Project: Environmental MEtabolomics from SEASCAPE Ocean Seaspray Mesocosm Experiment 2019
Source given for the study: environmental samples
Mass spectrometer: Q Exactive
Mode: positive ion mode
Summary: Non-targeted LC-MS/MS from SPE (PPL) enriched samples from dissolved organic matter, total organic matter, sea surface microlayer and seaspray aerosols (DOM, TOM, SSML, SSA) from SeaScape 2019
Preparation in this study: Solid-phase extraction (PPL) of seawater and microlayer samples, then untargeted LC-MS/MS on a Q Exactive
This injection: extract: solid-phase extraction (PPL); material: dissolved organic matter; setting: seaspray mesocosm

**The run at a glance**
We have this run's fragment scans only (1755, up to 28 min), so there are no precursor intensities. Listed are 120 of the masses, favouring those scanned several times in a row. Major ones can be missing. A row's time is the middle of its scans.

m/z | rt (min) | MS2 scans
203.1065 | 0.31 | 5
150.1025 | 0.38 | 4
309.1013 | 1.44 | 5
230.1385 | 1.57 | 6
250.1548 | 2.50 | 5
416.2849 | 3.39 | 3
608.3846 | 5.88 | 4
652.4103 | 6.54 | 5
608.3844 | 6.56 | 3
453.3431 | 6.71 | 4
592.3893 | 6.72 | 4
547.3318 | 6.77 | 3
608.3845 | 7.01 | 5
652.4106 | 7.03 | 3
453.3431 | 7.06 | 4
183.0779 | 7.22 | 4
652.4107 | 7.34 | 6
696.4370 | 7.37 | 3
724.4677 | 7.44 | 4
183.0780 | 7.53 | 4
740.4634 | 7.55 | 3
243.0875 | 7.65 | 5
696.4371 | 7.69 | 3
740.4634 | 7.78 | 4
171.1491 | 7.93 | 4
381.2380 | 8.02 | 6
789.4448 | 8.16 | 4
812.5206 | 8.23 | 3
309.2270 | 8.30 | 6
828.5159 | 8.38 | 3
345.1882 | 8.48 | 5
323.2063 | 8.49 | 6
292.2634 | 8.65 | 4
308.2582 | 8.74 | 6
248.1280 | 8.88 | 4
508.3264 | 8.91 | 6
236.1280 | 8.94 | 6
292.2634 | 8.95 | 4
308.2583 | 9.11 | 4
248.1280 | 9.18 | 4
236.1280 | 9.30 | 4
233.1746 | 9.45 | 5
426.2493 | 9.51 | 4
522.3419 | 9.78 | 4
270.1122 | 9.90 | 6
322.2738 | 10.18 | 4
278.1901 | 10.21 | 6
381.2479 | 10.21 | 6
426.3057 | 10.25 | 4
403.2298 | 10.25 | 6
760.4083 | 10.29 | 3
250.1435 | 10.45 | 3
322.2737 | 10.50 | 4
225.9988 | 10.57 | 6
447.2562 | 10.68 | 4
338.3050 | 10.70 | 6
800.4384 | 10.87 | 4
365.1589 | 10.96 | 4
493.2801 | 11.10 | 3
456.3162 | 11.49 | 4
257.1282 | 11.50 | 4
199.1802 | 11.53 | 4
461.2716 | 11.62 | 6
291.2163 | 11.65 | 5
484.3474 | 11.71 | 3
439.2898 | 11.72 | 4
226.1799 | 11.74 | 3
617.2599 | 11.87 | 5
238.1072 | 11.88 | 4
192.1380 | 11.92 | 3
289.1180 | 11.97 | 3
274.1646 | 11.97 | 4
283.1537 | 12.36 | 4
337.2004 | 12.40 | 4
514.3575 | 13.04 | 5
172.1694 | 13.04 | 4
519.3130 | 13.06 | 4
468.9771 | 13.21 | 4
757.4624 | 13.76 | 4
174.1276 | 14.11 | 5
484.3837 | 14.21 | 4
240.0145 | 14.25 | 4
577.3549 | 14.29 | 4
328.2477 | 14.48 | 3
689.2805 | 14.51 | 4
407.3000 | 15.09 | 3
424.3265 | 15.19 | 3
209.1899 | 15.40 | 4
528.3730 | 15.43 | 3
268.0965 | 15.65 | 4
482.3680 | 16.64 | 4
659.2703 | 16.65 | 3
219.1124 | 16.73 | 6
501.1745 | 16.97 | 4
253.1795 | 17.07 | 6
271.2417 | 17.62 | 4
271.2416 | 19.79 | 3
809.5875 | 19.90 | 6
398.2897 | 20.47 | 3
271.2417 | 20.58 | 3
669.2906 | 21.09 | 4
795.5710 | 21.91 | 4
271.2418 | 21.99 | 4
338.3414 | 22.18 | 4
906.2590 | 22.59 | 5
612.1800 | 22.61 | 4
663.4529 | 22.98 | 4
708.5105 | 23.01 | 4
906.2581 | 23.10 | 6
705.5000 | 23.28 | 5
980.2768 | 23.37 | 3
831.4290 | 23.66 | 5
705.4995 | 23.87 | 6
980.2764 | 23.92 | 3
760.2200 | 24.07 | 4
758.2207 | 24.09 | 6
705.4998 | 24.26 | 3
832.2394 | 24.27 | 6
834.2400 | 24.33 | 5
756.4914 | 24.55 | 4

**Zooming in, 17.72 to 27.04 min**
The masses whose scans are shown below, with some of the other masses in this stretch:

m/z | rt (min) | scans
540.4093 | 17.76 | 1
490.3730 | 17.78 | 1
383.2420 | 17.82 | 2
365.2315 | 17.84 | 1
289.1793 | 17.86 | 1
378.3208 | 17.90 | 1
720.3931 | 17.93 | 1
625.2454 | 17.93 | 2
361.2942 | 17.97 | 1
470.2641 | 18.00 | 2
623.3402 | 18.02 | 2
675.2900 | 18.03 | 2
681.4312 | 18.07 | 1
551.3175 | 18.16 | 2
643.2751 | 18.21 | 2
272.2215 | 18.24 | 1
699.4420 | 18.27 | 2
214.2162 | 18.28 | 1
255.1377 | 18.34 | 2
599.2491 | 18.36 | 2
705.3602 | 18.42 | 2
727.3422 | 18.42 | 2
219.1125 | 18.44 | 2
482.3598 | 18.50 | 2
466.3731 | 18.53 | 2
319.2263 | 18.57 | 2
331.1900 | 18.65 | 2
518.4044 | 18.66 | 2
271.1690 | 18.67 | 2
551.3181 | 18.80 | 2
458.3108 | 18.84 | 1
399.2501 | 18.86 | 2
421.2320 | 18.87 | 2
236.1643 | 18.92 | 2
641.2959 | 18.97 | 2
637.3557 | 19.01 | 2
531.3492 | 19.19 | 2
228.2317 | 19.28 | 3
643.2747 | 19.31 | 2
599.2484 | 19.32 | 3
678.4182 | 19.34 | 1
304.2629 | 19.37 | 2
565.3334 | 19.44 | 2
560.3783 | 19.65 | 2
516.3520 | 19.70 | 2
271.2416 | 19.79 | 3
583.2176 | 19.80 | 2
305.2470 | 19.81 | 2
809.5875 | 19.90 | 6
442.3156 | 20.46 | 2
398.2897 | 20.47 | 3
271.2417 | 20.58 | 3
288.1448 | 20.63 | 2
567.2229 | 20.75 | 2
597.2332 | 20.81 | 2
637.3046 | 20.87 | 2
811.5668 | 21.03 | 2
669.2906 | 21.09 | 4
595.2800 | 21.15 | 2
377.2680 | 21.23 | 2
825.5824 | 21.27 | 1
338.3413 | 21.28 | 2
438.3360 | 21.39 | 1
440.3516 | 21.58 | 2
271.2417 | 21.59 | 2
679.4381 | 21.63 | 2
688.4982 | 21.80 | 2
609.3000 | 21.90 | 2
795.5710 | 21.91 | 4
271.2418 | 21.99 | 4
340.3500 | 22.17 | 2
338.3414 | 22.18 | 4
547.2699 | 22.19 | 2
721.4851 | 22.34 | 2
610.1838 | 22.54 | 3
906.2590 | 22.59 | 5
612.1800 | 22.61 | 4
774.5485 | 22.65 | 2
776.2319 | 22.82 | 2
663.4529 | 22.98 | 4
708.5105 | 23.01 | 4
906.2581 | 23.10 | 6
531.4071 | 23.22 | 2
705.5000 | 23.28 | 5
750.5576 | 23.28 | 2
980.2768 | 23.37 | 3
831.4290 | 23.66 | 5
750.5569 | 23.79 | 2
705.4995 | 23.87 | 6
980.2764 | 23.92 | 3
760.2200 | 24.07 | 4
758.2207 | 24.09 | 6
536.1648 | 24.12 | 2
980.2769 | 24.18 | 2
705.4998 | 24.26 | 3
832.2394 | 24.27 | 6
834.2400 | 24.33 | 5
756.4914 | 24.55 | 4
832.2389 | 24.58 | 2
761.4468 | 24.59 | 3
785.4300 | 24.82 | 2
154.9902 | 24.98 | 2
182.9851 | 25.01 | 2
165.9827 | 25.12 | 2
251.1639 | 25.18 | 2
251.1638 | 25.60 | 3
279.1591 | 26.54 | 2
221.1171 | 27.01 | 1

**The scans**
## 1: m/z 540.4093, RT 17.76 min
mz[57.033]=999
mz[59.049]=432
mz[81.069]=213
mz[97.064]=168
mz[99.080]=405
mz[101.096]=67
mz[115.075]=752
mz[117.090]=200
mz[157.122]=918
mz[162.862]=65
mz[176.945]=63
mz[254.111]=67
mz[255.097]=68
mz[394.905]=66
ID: Likely formula C27H54O9 ([M+NH4]+, ion C27H58NO9+). (p = 0.89).
Possible structures for C27H54O9 [M+NH4]+ (probability): C=CCOCC(C)OCC(C)OCC(C)OCC(C)OCC(C)OCC(C)OCC(C)OCC(C)O (in silico), p=0.19; C=CCOC(C)COC(C)COC(C)COC(C)COC(C)COC(C)COC(C)COC(C)CO (in silico), p=0.03; not listed, p=0.78
Peak assignments: m/z 157.122 C9H17O2+; m/z 117.090 C6H13O2+; m/z 115.075 C6H11O2+; m/z 101.096 C6H13O+; m/z 99.080 C6H11O+; m/z 97.064 C6H9O+; m/z 81.069 C6H9+; m/z 59.049 C3H7O+; m/z 57.033 C3H5O+

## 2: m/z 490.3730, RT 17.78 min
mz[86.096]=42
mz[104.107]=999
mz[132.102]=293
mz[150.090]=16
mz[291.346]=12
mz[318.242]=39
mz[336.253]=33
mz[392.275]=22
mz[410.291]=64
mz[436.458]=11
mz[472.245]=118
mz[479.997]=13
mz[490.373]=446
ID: [M+H]+ of C26H51NO7; probably LDGCC 16:0, CCCCCCCCCCCCCCCC(=O)OCC(O)COC(OCC[N+](C)(C)C)C(=O)[O-] or a near isomer. (p = 0.82).
Peak assignments: m/z 490.373 C26H52NO7+ (precursor); m/z 132.102 C6H14NO2+; m/z 104.107 C5H14NO+; m/z 86.096 C5H12N+

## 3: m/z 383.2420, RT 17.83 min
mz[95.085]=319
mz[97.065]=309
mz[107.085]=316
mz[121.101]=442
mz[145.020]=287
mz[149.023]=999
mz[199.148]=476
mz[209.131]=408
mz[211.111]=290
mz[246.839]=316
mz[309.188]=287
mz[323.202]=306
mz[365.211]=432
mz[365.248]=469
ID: Best ion formula, uncertain: C21H35O6+. A better scan would help confirm this.

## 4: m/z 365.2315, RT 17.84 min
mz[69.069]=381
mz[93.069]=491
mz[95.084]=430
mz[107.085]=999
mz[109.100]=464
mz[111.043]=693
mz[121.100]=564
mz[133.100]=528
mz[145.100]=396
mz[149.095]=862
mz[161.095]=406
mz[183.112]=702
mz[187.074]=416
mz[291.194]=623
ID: The ion is C21H33O5+. (p = 0.91).
Peak assignments: m/z 291.194 C18H27O3+ (loss of C3H6O2); m/z 187.074 C12H11O2+; m/z 161.095 C11H13O+; m/z 149.095 C10H13O+; m/z 133.100 C10H13+; m/z 121.100 C9H13+; m/z 109.100 C8H13+; m/z 107.085 C8H11+; m/z 93.069 C7H9+; m/z 69.069 C5H9+

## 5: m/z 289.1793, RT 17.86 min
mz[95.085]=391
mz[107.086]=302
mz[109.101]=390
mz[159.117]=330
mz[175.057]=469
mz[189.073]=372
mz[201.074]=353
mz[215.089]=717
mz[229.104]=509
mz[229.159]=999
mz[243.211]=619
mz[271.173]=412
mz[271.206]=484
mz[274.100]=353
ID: The ion is C18H25O3+. (p = 0.96).
Peak assignments: m/z 229.159 C16H21O+ (loss of C2H4O2); m/z 159.117 C12H15+; m/z 109.101 C8H13+; m/z 107.086 C8H11+; m/z 95.085 C7H11+

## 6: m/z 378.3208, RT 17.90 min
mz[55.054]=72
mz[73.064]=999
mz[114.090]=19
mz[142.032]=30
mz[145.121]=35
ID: The ion is C20H44NO5+. (p = 0.98).
Possible structures (probability): 1,6,11,16,21-pentaoxacyclopentacosane, C1CCOCCCCOCCCCOCCCCOCCCCOC1 as [M+NH4]+, p=0.49; 4-[4-[4-[4-(4-aminobutoxy)butoxy]butoxy]butoxy]butan-1-ol, NCCCCOCCCCOCCCCOCCCCOCCCCO as [M+H]+, p=0.06; not listed, p=0.45
Peak assignments: m/z 73.064 C4H9O+; m/z 55.054 C4H7+

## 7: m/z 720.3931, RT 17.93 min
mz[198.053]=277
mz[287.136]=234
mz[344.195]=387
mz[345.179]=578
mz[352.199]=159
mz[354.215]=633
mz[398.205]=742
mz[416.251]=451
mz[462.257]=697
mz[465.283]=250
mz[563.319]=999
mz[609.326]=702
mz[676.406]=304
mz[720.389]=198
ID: Likely formula C37H55N5O8 ([M+Na]+, ion C37H55N5NaO8+). (p = 0.93).
Peak assignments: m/z 720.389 C37H55N5NaO8+ (precursor); m/z 563.319 C30H44N4NaO5+; m/z 462.257 C22H37N3NaO6+; m/z 416.251 C21H35N3NaO4+; m/z 398.205 C20H29N3NaO4+; m/z 354.215 C19H29N3NaO2+; m/z 352.199 C19H27N3NaO2+; m/z 345.179 C17H23N5O3+•; m/z 344.195 C17H27N3NaO3+; m/z 287.136 C14H20N2NaO3+; m/z 198.053 C10H9NNaO2+

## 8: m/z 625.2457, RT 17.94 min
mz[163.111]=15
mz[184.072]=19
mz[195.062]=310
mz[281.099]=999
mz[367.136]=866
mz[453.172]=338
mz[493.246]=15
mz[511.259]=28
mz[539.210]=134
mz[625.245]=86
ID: [M+Na]+ of C28H42O14; best candidate, uncertain: CC1CC(=O)OC(C)CC(=O)OC(C)CC(=O)OC(C)CC(=O)OC(C)CC(=O)OC(C)CC(=O)OC(C)CC(=O)O1. (p = 0.59). Likely class: Carboxylic acids and derivatives.
Possible structures for C28H42O14 [M+Na]+ (probability): CC1CC(=O)OC(C)CC(=O)OC(C)CC(=O)OC(C)CC(=O)OC(C)CC(=O)OC(C)CC(=O)OC(C)CC(=O)O1, p=0.59; CCC1OC(=O)C(CC)OC(=O)C(CC)OC(=O)C(CC)OC(=O)C(CC)OC(=O)C(CC)OC(=O)C(CC)OC1=O, p=0.06; not listed, p=0.35
Peak assignments: m/z 625.245 C28H42NaO14+ (precursor); m/z 539.210 C24H36NaO12+ (loss of C4H6O2); m/z 453.172 C20H30NaO10+; m/z 367.136 C16H24NaO8+; m/z 281.099 C12H18NaO6+; m/z 195.062 C8H12NaO4+

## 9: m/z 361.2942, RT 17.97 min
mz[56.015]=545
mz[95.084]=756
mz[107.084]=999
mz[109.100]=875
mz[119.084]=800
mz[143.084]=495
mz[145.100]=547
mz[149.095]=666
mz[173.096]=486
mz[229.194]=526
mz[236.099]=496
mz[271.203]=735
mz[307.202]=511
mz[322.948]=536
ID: Best ion formula, uncertain: C20H41O5+. A better scan would help confirm this.

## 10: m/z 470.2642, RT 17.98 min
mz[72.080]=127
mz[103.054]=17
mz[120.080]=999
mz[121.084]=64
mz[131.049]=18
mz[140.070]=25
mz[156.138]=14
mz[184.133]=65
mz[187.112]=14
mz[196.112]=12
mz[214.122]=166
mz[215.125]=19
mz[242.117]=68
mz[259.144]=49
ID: Best ion formula, uncertain: C26H36N3O5+. (p = 0.69).
Peak assignments: m/z 259.144 C15H19N2O2+; m/z 242.117 C15H16NO2+; m/z 214.122 C14H16NO+; m/z 184.133 C10H18NO2+; m/z 120.080 C8H10N+; m/z 72.080 C4H10N+

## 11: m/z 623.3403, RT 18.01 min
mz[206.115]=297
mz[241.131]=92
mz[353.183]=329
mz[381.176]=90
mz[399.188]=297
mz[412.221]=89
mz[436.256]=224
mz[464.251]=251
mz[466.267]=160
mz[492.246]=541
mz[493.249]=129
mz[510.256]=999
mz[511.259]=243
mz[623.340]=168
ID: Likely formula C32H48N4O7 ([M+Na]+, ion C32H48N4NaO7+). (p = 0.99).
Peak assignments: m/z 623.340 C32H48N4NaO7+ (precursor); m/z 510.256 C26H37N3NaO6+; m/z 492.246 C26H35N3NaO5+; m/z 466.267 C25H37N3NaO4+; m/z 464.251 C25H35N3NaO4+; m/z 436.256 C24H35N3NaO3+; m/z 399.188 C20H28N2NaO5+; m/z 381.176 C17H25N4O6+; m/z 353.183 C19H26N2NaO3+; m/z 241.131 C13H18N2NaO+; m/z 206.115 C10H17NNaO2+

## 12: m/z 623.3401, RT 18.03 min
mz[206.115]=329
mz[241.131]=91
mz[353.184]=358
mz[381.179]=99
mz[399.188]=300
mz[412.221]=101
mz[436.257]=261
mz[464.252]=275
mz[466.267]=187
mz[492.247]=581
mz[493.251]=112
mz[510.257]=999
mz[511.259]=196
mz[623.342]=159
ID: Likely formula C32H48N4O7 ([M+Na]+, ion C32H48N4NaO7+). (p = 0.99).
Peak assignments: m/z 623.342 C32H48N4NaO7+ (precursor); m/z 510.257 C26H37N3NaO6+; m/z 492.247 C26H35N3NaO5+; m/z 466.267 C25H37N3NaO4+; m/z 464.252 C25H35N3NaO4+; m/z 436.257 C24H35N3NaO3+; m/z 412.221 C21H31N3NaO4+; m/z 399.188 C20H28N2NaO5+; m/z 381.179 C20H26N2NaO4+; m/z 353.184 C19H26N2NaO3+; m/z 241.131 C13H18N2NaO+; m/z 206.115 C10H17NNaO2+

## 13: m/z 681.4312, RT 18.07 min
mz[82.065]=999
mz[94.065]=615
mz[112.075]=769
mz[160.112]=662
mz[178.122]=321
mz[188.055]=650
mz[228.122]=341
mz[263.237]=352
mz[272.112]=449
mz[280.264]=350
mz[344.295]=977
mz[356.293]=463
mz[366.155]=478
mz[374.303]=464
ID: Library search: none. Candidate ion formulas, none certain: C36H61N2O10+, score 0.37. Fragments with one fitting formula: 160.112 C11H14N+, 112.075 C6H10NO+, 94.065 C6H8N+, 82.065 C5H8N+.

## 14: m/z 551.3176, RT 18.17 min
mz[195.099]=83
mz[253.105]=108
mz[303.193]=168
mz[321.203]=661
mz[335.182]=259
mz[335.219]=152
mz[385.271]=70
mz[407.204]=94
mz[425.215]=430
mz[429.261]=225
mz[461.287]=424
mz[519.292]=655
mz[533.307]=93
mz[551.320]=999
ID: Likely formula C28H48O9 ([M+Na]+, ion C28H48NaO9+). (p = 0.97).
Peak assignments: m/z 551.320 C28H48NaO9+ (precursor); m/z 533.307 C28H46NaO8+ (loss of H2O); m/z 519.292 C27H44NaO8+ (loss of CH4O); m/z 461.287 C25H42NaO6+ (loss of C3H6O3); m/z 429.261 C24H38NaO5+; m/z 425.215 C20H34NaO8+; m/z 407.204 C20H32NaO7+; m/z 385.271 C23H38NaO3+; m/z 335.219 C18H32NaO4+; m/z 335.182 C17H28NaO5+; m/z 321.203 C17H30NaO4+; m/z 303.193 C17H28NaO3+; m/z 253.105 C11H18NaO5+; m/z 195.099 C9H16NaO3+

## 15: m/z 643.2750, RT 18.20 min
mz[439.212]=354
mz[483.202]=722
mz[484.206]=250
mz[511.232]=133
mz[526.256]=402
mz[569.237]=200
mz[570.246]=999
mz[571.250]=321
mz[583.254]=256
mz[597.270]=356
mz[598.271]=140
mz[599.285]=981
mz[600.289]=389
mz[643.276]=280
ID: Likely formula C35H38N4O8 ([M+H]+, ion C35H39N4O8+). (p = 0.99). Likely class: Tetrapyrroles and derivatives.
Peak assignments: m/z 643.276 C35H39N4O8+ (precursor); m/z 599.285 C34H39N4O6+ (loss of CO2); m/z 597.270 C34H37N4O6+ (loss of CH2O2); m/z 583.254 C33H35N4O6+ (loss of C2H4O2); m/z 570.246 C32H34N4O6+•; m/z 569.237 C32H33N4O6+ (loss of C3H6O2)

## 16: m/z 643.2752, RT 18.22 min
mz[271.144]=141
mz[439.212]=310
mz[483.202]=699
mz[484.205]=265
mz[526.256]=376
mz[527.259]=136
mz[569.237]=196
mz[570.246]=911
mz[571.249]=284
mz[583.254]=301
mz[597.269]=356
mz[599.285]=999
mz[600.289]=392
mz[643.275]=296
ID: Likely formula C35H38N4O8 ([M+H]+, ion C35H39N4O8+). (p = 0.99). Likely class: Tetrapyrroles and derivatives.
Peak assignments: m/z 643.275 C35H39N4O8+ (precursor); m/z 599.285 C34H39N4O6+ (loss of CO2); m/z 597.269 C34H37N4O6+ (loss of CH2O2); m/z 583.254 C33H35N4O6+ (loss of C2H4O2); m/z 569.237 C32H33N4O6+ (loss of C3H6O2); m/z 439.212 C27H27N4O2+; m/z 271.144 C16H19N2O2+

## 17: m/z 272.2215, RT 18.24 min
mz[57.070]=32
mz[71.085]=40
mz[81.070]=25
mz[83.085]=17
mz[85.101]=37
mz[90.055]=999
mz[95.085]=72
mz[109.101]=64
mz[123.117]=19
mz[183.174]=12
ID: [M+H]+ of C15H29NO3; probably 2-(dodecanoylamino)propanoic acid, CCCCCCCCCCCC(=O)NC(C)C(=O)O or a near isomer. (p = 0.83). Likely class: Carboxylic acids and derivatives.
Possible structures for C15H29NO3 [M+H]+ (probability): 2-(dodecanoylamino)propanoic acid, CCCCCCCCCCCC(=O)NC(C)C(=O)O, p=0.27; N-Dodecanoyl-N-methylglycine, CCCCCCCCCCCC(=O)N(C)CC(=O)O, p=0.17; not listed, p=0.56
Peak assignments: m/z 109.101 C8H13+; m/z 95.085 C7H11+; m/z 90.055 C3H8NO2+; m/z 71.085 C5H11+

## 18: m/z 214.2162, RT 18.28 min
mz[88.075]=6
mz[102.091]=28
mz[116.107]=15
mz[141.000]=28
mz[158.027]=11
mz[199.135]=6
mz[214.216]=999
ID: Likely formula C13H27NO ([M+H]+, ion C13H28NO+). (p = 0.83).
Possible structures for C13H27NO [M+H]+ (probability): N-methyldodecanamide, CCCCCCCCCCCC(=O)NC, p=0.07; Tridecanamide, CCCCCCCCCCCCC(N)=O, p=0.06; not listed, p=0.87
Peak assignments: m/z 214.216 C13H28NO+ (precursor); m/z 116.107 C6H14NO+ (loss of C7H14); m/z 102.091 C5H12NO+; m/z 88.075 C4H10NO+

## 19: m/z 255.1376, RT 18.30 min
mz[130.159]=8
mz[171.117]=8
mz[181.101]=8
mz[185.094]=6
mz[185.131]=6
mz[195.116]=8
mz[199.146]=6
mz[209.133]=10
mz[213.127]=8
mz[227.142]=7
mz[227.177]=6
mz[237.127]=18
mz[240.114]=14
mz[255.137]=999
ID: The ion is C17H19O2+. (p = 1.00).
Peak assignments: m/z 255.137 C17H19O2+ (precursor); m/z 240.114 C16H16O2+•; m/z 237.127 C17H17O+ (loss of H2O); m/z 213.127 C15H17O+ (loss of C2H2O); m/z 209.133 C16H17+ (loss of CH2O2); m/z 195.116 C15H15+ (loss of C2H4O2); m/z 181.101 C14H13+ (loss of C3H6O2); m/z 171.117 C13H15+ (loss of C4H4O2)

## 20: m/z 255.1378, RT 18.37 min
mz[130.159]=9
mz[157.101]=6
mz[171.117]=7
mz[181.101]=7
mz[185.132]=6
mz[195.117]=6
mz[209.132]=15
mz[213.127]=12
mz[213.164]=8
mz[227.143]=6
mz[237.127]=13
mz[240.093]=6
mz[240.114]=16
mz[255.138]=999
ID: The ion is C17H19O2+. (p = 1.00).
Peak assignments: m/z 255.138 C17H19O2+ (precursor); m/z 240.114 C16H16O2+•; m/z 237.127 C17H17O+ (loss of H2O); m/z 227.143 C16H19O+ (loss of CO); m/z 213.127 C15H17O+ (loss of C2H2O); m/z 209.132 C16H17+ (loss of CH2O2); m/z 195.117 C15H15+ (loss of C2H4O2); m/z 185.132 C14H17+ (loss of C3H2O2); m/z 181.101 C14H13+ (loss of C3H6O2); m/z 171.117 C13H15+ (loss of C4H4O2); m/z 157.101 C12H13+ (loss of C5H6O2)

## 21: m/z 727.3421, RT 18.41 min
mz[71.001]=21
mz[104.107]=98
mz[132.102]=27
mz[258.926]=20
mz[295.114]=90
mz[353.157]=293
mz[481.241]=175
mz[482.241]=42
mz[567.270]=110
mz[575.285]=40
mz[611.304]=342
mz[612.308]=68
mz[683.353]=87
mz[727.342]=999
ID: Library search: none. No formula scored well. Mass differences fit CO2 to 683.353. Fragments with one fitting formula: 132.102 C6H14NO2+, 104.107 C5H14NO+. Commonly read as 104.107 (choline), though other structures fit.

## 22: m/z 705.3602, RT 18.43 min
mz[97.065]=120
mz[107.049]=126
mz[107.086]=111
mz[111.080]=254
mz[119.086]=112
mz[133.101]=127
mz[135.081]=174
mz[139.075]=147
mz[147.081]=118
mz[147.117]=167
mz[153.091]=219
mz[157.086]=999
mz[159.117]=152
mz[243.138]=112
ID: Formula only (level 4): C44H50FN2O3P, [M+H]+.
Peak assignments: m/z 133.101 C10H13+

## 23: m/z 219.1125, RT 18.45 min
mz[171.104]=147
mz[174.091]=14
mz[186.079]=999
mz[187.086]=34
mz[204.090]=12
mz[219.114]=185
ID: The ion is C12H15N2O2+. (p = 0.97).
Possible structures for C12H14N2O2 [M+H]+ (probability): 2,2,4-trimethyl-8-nitro-1H-quinoline, CC1=CC(C)(C)Nc2c1cccc2[N+](=O)[O-], p=0.14; not listed, p=0.86
Peak assignments: m/z 219.114 C12H15N2O2+ (precursor); m/z 186.079 C11H10N2O+•

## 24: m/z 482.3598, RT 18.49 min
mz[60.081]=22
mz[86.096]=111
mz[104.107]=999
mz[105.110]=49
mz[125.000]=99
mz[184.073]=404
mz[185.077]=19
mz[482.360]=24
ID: [M+H]+ of LPC O-16:0, C24H52NO6P; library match, given at the level the spectrum supports. Compound class: ether lysophosphatidylcholine.
Peak assignments: m/z 482.360 C24H53NO6P+ (precursor); m/z 184.073 C5H15NO4P+; m/z 125.000 C2H6O4P+; m/z 104.107 C5H14NO+; m/z 86.096 C5H12N+; m/z 60.081 C3H10N+

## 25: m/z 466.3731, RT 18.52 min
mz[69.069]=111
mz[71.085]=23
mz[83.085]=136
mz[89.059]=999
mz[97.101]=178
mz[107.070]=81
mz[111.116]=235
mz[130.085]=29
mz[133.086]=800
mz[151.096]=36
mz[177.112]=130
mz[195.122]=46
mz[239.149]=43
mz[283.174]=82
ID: Likely formula C24H48O7 ([M+NH4]+, ion C24H52NO7+). (p = 0.98).
Possible structures for C24H48O7 [M+NH4]+ (probability): CCCCCCCCCCC=COCCOCCOCCOCCOCCOCCO (in silico), p=0.08; OCCOCCOCCOCCOCCOCCOC1CCCCCCCCCCC1 (in silico), p=0.05; not listed, p=0.87
Peak assignments: m/z 283.174 C12H27O7+; m/z 239.149 C10H23O6+; m/z 195.122 C8H19O5+; m/z 111.116 C8H15+; m/z 107.070 C4H11O3+; m/z 97.101 C7H13+; m/z 83.085 C6H11+; m/z 69.069 C5H9+

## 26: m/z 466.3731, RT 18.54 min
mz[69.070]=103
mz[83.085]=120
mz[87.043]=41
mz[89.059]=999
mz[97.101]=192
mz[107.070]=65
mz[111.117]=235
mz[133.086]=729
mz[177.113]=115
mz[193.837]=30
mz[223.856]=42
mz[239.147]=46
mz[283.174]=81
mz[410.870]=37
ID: Likely formula C24H48O7 ([M+NH4]+, ion C24H52NO7+). (p = 0.98). Likely class: Organooxygen compounds.
Possible structures for C24H48O7 [M+NH4]+ (probability): CCCCCCCCCCC=COCCOCCOCCOCCOCCOCCO (in silico), p=0.08; OCCOCCOCCOCCOCCOCCOC1CCCCCCCCCCC1 (in silico), p=0.05; not listed, p=0.87
Peak assignments: m/z 283.174 C12H27O7+; m/z 111.117 C8H15+; m/z 107.070 C4H11O3+; m/z 97.101 C7H13+; m/z 87.043 C4H7O2+; m/z 83.085 C6H11+; m/z 69.070 C5H9+

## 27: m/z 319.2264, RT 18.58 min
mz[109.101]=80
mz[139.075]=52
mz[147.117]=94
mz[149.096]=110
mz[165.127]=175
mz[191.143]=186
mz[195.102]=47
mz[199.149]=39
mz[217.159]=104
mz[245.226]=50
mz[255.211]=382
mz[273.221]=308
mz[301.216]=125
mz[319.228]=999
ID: Formula C20H30O3, ion [M+H]+. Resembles Steviol (C=C1CC23CCC4C(C)(C(=O)O)CCCC4(C)C2CCC1(O)C3) but not peak for peak; possibly an isomer.
Peak assignments: m/z 319.228 C20H31O3+ (precursor); m/z 301.216 C20H29O2+ (loss of H2O); m/z 273.221 C19H29O+ (loss of CH2O2); m/z 255.211 C19H27+ (loss of CH2O2 + H2O); m/z 199.149 C15H19+; m/z 191.143 C13H19O+; m/z 165.127 C11H17O+; m/z 147.117 C11H15+; m/z 109.101 C8H13+

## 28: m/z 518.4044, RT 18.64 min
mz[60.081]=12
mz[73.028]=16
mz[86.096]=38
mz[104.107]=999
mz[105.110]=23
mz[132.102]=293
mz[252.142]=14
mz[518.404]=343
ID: The ion is C28H56NO7+. (p = 0.98).
Peak assignments: m/z 518.404 C28H56NO7+ (precursor); m/z 132.102 C6H14NO2+; m/z 104.107 C5H14NO+

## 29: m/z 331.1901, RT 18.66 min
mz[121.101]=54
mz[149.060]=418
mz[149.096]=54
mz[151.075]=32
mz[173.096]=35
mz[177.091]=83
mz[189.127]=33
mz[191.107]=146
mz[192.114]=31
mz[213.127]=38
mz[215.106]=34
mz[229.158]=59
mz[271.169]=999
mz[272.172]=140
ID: Likely formula C20H26O4 ([M+H]+, ion C20H27O4+). (p = 0.84).
Peak assignments: m/z 271.169 C18H23O2+ (loss of C2H4O2); m/z 229.158 C16H21O+; m/z 191.107 C12H15O2+; m/z 177.091 C11H13O2+; m/z 149.096 C10H13O+; m/z 149.060 C9H9O2+; m/z 121.101 C9H13+

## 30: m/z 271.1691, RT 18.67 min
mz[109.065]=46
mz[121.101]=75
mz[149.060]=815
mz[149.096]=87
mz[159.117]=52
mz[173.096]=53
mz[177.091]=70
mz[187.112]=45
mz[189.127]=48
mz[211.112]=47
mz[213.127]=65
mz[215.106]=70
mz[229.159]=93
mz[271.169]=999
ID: The ion is C18H23O2+. (p = 0.98).
Peak assignments: m/z 271.169 C18H23O2+ (precursor); m/z 229.159 C16H21O+ (loss of C2H2O); m/z 215.106 C14H15O2+ (loss of C4H8); m/z 213.127 C15H17O+ (loss of C3H6O); m/z 211.112 C15H15O+ (loss of C3H8O); m/z 189.127 C13H17O+ (loss of C5H6O); m/z 187.112 C13H15O+ (loss of C5H8O); m/z 177.091 C11H13O2+ (loss of C7H10); m/z 173.096 C12H13O+ (loss of C6H10O); m/z 159.117 C12H15+; m/z 149.096 C10H13O+; m/z 149.060 C9H9O2+; m/z 121.101 C9H13+; m/z 109.065 C7H9O+

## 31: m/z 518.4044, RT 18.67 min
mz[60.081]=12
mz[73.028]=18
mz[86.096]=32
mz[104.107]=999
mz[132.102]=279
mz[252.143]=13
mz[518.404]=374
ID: The ion is C28H56NO7+. (p = 0.98).
Peak assignments: m/z 518.404 C28H56NO7+ (precursor); m/z 132.102 C6H14NO2+; m/z 104.107 C5H14NO+

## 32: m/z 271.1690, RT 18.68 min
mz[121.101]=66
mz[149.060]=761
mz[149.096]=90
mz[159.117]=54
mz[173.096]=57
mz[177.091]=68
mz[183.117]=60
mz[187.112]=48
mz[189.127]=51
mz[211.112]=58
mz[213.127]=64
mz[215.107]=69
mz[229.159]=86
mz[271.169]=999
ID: The ion is C18H23O2+. (p = 0.98).
Peak assignments: m/z 271.169 C18H23O2+ (precursor); m/z 229.159 C16H21O+ (loss of C2H2O); m/z 215.107 C14H15O2+ (loss of C4H8); m/z 213.127 C15H17O+ (loss of C3H6O); m/z 211.112 C15H15O+ (loss of C3H8O); m/z 189.127 C13H17O+ (loss of C5H6O); m/z 187.112 C13H15O+ (loss of C5H8O); m/z 183.117 C14H15+ (loss of C4H8O2); m/z 177.091 C11H13O2+ (loss of C7H10); m/z 173.096 C12H13O+ (loss of C6H10O); m/z 159.117 C12H15+; m/z 149.096 C10H13O+; m/z 149.060 C9H9O2+; m/z 121.101 C9H13+

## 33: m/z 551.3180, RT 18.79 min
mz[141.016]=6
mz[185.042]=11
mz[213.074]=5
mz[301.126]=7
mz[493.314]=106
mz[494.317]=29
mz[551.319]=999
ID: Likely formula C28H48O9 ([M+Na]+, ion C28H48NaO9+). (p = 0.95).
Possible structures for C28H48O9 [M+Na]+ (probability): CCCCCCCCc1ccc(OCCOCCOCCOCCOCCOCCOCC(=O)O)cc1, p=0.26; CC(C)(C)CC(C)(C)c1ccc(OCCOCCOCCOCCOCCOCCOCC(=O)O)cc1 (in silico), p=0.14; not listed, p=0.60
Peak assignments: m/z 551.319 C28H48NaO9+ (precursor); m/z 301.126 C12H22NaO7+; m/z 185.042 C6H10NaO5+; m/z 141.016 C4H6NaO4+

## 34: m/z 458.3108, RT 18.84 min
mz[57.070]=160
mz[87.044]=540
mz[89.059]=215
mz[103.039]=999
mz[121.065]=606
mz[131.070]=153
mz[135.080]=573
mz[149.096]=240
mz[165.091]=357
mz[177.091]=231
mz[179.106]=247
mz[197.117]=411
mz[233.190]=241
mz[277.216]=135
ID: Likely formula C24H40O7 ([M+NH4]+, ion C24H44NO7+). (p = 0.81).
Possible structures for C24H40O7 [M+NH4]+ (probability): CC(C)(C)CC(C)(C)c1ccc(OCCOCCOCCOCCOCC(=O)O)cc1 (in silico), p=0.12; CCCCCC(C)(C)c1ccc(OCCOCCOCCOCCOCC(=O)O)cc1, p=0.10; not listed, p=0.78
Peak assignments: m/z 277.216 C18H29O2+; m/z 233.190 C16H25O+; m/z 197.117 C11H17O3+; m/z 179.106 C11H15O2+; m/z 177.091 C11H13O2+; m/z 165.091 C10H13O2+; m/z 149.096 C10H13O+; m/z 135.080 C9H11O+; m/z 131.070 C6H11O3+; m/z 121.065 C8H9O+; m/z 103.039 C4H7O3+; m/z 87.044 C4H7O2+; m/z 57.070 C4H9+

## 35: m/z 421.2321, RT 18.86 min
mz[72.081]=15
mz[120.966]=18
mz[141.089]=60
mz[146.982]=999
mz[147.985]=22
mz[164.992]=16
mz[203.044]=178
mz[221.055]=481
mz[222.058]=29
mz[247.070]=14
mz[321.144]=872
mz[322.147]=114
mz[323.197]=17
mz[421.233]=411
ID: Likely formula C18H39O7P ([M+Na]+, ion C18H39NaO7P+). (p = 1.00). Likely class: Organic phosphoric acids and derivatives.
Possible structures for C18H39O7P [M+Na]+ (probability): Tri(butoxyethyl)phosphate, CCCCOCCOP(=O)(OCCOCCCC)OCCOCCCC, p=0.17; not listed, p=0.83
Peak assignments: m/z 421.233 C18H39NaO7P+ (precursor); m/z 321.144 C12H27NaO6P+; m/z 221.055 C6H15NaO5P+; m/z 203.044 C6H13NaO4P+; m/z 146.982 C2H5NaO4P+; m/z 141.089 C6H14NaO2+

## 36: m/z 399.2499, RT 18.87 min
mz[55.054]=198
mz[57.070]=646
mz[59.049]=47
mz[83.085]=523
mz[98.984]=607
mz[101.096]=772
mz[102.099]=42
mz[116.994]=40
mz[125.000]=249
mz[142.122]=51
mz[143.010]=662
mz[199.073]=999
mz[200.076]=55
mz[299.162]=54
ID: Comes out with scan 35, and together they fit one molecule, C18H39O7P, as [M+Na]+ there and [M+H]+ here. C18H39O7P, seen as [M+H]+. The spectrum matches Tri(butoxyethyl)phosphate, CCCCOCCOP(=O)(OCCOCCCC)OCCOCCCC (MSI level 2).
Peak assignments: m/z 299.162 C12H28O6P+; m/z 199.073 C6H16O5P+; m/z 143.010 C2H8O5P+; m/z 125.000 C2H6O4P+; m/z 101.096 C6H13O+; m/z 98.984 H4O4P+; m/z 83.085 C6H11+; m/z 59.049 C3H7O+; m/z 57.070 C4H9+; m/z 55.054 C4H7+

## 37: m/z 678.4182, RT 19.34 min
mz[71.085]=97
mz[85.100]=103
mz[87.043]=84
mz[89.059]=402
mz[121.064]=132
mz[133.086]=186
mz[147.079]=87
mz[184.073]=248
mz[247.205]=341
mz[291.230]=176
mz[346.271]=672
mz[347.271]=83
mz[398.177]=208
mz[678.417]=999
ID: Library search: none. No formula scored well. Fragments with one fitting formula: 133.086 C6H13O3+, 121.064 C8H9O+, 89.059 C4H9O2+. Commonly read as 133.086 (polyethylene glycol unit), 89.059 (polyethylene glycol unit), though other structures fit.

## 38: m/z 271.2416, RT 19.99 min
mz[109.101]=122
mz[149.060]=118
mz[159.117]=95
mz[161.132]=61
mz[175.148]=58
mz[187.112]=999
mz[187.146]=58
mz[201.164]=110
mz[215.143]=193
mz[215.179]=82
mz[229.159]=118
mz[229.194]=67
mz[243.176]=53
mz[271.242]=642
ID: The ion is C20H31+.

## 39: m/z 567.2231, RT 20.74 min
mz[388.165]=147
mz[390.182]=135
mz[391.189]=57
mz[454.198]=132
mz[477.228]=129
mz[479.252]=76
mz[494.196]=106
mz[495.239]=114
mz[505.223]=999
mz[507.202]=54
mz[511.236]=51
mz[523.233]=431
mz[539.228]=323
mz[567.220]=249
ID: Likely formula C32H30N4O6 ([M+H]+, ion C32H31N4O6+). (p = 0.86).
Peak assignments: m/z 567.220 C32H31N4O6+ (precursor); m/z 539.228 C31H31N4O5+ (loss of CO); m/z 523.233 C31H31N4O4+ (loss of CO2); m/z 507.202 C30H27N4O4+ (loss of C2H4O2); m/z 505.223 C31H29N4O3+ (loss of CH2O3); m/z 495.239 C30H31N4O3+ (loss of C2O3); m/z 494.196 C31H28NO5+ (loss of CH3N3O); m/z 477.228 C30H29N4O2+ (loss of C2H2O4); m/z 454.198 C27H26N4O3+•; m/z 391.189 C25H27O4+; m/z 388.165 C23H22N3O3+

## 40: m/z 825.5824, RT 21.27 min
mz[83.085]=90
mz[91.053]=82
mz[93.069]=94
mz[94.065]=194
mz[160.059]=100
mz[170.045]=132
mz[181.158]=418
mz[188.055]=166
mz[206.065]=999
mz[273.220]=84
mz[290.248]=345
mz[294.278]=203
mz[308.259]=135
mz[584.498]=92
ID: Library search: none. No formula scored well. Fragments with one fitting formula: 170.045 C7H8NO4+, 94.065 C6H8N+.

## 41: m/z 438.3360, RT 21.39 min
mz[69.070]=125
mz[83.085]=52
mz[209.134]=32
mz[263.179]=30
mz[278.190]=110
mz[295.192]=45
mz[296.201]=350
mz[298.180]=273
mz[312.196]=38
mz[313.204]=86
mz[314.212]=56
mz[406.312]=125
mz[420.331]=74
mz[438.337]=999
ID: Best ion formula, uncertain: C29H44NO2+. This ion alone may not settle the call. (p = 0.64).
Peak assignments: m/z 438.337 C29H44NO2+ (precursor); m/z 314.212 C20H28NO2+; m/z 312.196 C20H26NO2+; m/z 298.180 C19H24NO2+; m/z 296.201 C20H26NO+; m/z 295.192 C20H25NO+•; m/z 278.190 C20H24N+; m/z 263.179 C20H23+; m/z 83.085 C6H11+; m/z 69.070 C5H9+

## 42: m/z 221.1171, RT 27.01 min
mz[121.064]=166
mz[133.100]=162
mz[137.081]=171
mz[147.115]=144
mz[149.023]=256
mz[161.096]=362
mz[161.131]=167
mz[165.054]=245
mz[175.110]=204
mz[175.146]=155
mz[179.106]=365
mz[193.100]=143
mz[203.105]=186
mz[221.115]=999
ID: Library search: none. Candidate ion formulas, none certain: C13H17O3+, score 0.46. Mass differences fit H2O to 203.105, C2H2O to 179.106, C4H8 to 165.054, C2H4O2 to 161.096.

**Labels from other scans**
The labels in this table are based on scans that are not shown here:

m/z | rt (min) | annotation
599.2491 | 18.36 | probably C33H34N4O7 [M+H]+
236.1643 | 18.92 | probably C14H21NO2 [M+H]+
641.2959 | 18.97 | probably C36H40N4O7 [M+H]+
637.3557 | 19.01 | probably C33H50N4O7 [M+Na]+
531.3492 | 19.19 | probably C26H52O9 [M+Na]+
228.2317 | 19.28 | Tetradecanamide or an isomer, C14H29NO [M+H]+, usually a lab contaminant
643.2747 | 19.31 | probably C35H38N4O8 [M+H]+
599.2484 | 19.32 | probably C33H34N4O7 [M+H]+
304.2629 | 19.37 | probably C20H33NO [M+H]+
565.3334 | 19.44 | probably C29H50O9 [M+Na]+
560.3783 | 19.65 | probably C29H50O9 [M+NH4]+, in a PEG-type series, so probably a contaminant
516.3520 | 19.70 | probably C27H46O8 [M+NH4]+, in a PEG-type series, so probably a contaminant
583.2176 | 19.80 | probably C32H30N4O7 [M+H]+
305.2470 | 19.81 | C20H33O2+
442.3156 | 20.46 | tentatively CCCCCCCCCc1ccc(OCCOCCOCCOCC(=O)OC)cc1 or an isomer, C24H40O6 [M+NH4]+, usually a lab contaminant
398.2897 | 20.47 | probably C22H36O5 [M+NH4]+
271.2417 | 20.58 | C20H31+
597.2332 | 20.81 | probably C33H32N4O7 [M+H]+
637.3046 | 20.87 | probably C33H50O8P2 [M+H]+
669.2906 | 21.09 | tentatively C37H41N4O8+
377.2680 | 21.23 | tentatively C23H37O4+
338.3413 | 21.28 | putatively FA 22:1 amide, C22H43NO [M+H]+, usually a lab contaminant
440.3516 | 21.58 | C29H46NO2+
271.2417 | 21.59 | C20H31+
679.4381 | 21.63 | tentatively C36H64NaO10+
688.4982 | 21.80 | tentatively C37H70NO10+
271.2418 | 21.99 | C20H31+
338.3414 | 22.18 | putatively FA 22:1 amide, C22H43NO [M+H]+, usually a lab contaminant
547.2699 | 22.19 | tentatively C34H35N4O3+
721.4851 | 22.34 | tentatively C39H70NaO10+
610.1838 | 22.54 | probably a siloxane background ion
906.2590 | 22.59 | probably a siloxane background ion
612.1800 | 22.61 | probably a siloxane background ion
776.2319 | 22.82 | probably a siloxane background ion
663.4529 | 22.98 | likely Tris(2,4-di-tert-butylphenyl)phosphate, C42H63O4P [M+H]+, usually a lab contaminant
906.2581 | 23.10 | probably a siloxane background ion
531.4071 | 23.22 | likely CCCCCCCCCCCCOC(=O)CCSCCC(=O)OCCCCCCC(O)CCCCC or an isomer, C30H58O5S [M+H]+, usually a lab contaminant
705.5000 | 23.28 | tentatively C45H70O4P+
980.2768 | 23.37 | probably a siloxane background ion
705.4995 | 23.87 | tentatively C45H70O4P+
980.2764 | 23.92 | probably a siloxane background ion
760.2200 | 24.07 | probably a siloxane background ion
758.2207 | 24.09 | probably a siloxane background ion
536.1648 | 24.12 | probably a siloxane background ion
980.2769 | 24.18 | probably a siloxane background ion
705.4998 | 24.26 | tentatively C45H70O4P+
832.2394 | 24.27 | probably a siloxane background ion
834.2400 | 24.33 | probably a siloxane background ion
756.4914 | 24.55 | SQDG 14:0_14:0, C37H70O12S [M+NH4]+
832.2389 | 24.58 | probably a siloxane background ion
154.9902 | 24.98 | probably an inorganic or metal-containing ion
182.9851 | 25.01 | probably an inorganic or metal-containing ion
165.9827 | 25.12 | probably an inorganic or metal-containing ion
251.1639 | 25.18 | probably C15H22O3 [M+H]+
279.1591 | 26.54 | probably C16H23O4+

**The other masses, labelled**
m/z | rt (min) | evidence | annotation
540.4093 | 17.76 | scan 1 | probably C27H54O9 [M+NH4]+
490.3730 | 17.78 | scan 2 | likely LDGCC 16:0 or an isomer, C26H51NO7 [M+H]+
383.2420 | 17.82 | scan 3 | tentatively C21H35O6+
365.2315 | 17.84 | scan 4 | C21H33O5+
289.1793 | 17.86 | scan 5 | C18H25O3+
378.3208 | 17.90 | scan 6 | C20H44NO5+
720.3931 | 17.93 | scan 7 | probably C37H55N5O8 [M+Na]+
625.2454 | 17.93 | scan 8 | tentatively CC1CC(=O)OC(C)CC(=O)OC(C)CC(=O)OC(C)CC(=O)OC(C)CC(=O)OC(C)CC(=O)OC(C)CC(=O)O1, C28H42O14 [M+Na]+, usually a lab contaminant
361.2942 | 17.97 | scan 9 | tentatively C20H41O5+
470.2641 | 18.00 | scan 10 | tentatively C26H36N3O5+
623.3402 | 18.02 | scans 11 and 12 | probably C32H48N4O7 [M+Na]+
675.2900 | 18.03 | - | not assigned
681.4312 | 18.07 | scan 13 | not assigned
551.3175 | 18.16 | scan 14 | probably C28H48O9 [M+Na]+
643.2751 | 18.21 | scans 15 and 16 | probably C35H38N4O8 [M+H]+
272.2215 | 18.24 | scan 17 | likely 2-(dodecanoylamino)propanoic acid or an isomer, C15H29NO3 [M+H]+
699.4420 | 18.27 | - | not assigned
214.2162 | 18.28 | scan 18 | probably C13H27NO [M+H]+
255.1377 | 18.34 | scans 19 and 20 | C17H19O2+
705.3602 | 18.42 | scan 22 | probably C44H50FN2O3P [M+H]+
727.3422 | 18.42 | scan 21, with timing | probably [M+Na]+ of the molecule that gives 705.3602 (C44H50FN2O3P)
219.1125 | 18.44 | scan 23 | C12H15N2O2+
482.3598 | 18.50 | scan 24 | putatively LPC O-16:0, C24H52NO6P [M+H]+
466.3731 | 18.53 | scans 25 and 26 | probably C24H48O7 [M+NH4]+
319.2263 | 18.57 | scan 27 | tentatively Steviol or an isomer, C20H30O3 [M+H]+
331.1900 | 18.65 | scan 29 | probably C20H26O4 [M+H]+
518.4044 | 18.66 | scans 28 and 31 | C28H56NO7+
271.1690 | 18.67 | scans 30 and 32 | C18H23O2+
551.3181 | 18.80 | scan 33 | probably C28H48O9 [M+Na]+
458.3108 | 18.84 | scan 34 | probably C24H40O7 [M+NH4]+
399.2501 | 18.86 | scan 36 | putatively Tri(butoxyethyl)phosphate, C18H39O7P [M+H]+, usually a lab contaminant
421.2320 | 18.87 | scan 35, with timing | probably [M+Na]+ of the molecule that gives 399.2501 (putatively Tri(butoxyethyl)phosphate), usually a lab contaminant
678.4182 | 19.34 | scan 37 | not assigned
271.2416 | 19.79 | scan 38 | probably C20H31+
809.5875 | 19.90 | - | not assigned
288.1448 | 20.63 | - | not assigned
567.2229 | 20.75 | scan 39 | probably C32H30N4O6 [M+H]+
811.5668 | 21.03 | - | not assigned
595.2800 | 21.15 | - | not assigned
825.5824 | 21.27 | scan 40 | not assigned
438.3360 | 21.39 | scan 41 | tentatively C29H44NO2+
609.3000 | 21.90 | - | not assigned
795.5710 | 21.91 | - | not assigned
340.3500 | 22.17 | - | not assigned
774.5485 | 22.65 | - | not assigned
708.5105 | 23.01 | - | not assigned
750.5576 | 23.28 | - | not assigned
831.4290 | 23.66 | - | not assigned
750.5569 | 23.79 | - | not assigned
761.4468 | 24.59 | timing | probably [M+Na]+ of the molecule that gives 756.4914 (SQDG 14:0_14:0)
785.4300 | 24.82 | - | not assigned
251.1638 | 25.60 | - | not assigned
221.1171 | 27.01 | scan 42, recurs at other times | not assigned (perhaps background, or a peak's tail)

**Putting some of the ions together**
- At 18.42 min, 2 masses probably come from one molecule, C44H50FN2O3P: 705.3602 [M+H]+ and 727.3422 [M+Na]+.
- At 18.86 min, 2 masses probably come from one molecule, putatively Tri(butoxyethyl)phosphate (C18H39O7P), usually a lab contaminant: 399.2501 [M+H]+ and 421.2320 [M+Na]+.
- At 24.55 min, 2 masses probably come from one molecule, SQDG 14:0_14:0 (C37H70O12S): 756.4914 [M+NH4]+ and 761.4468 [M+Na]+.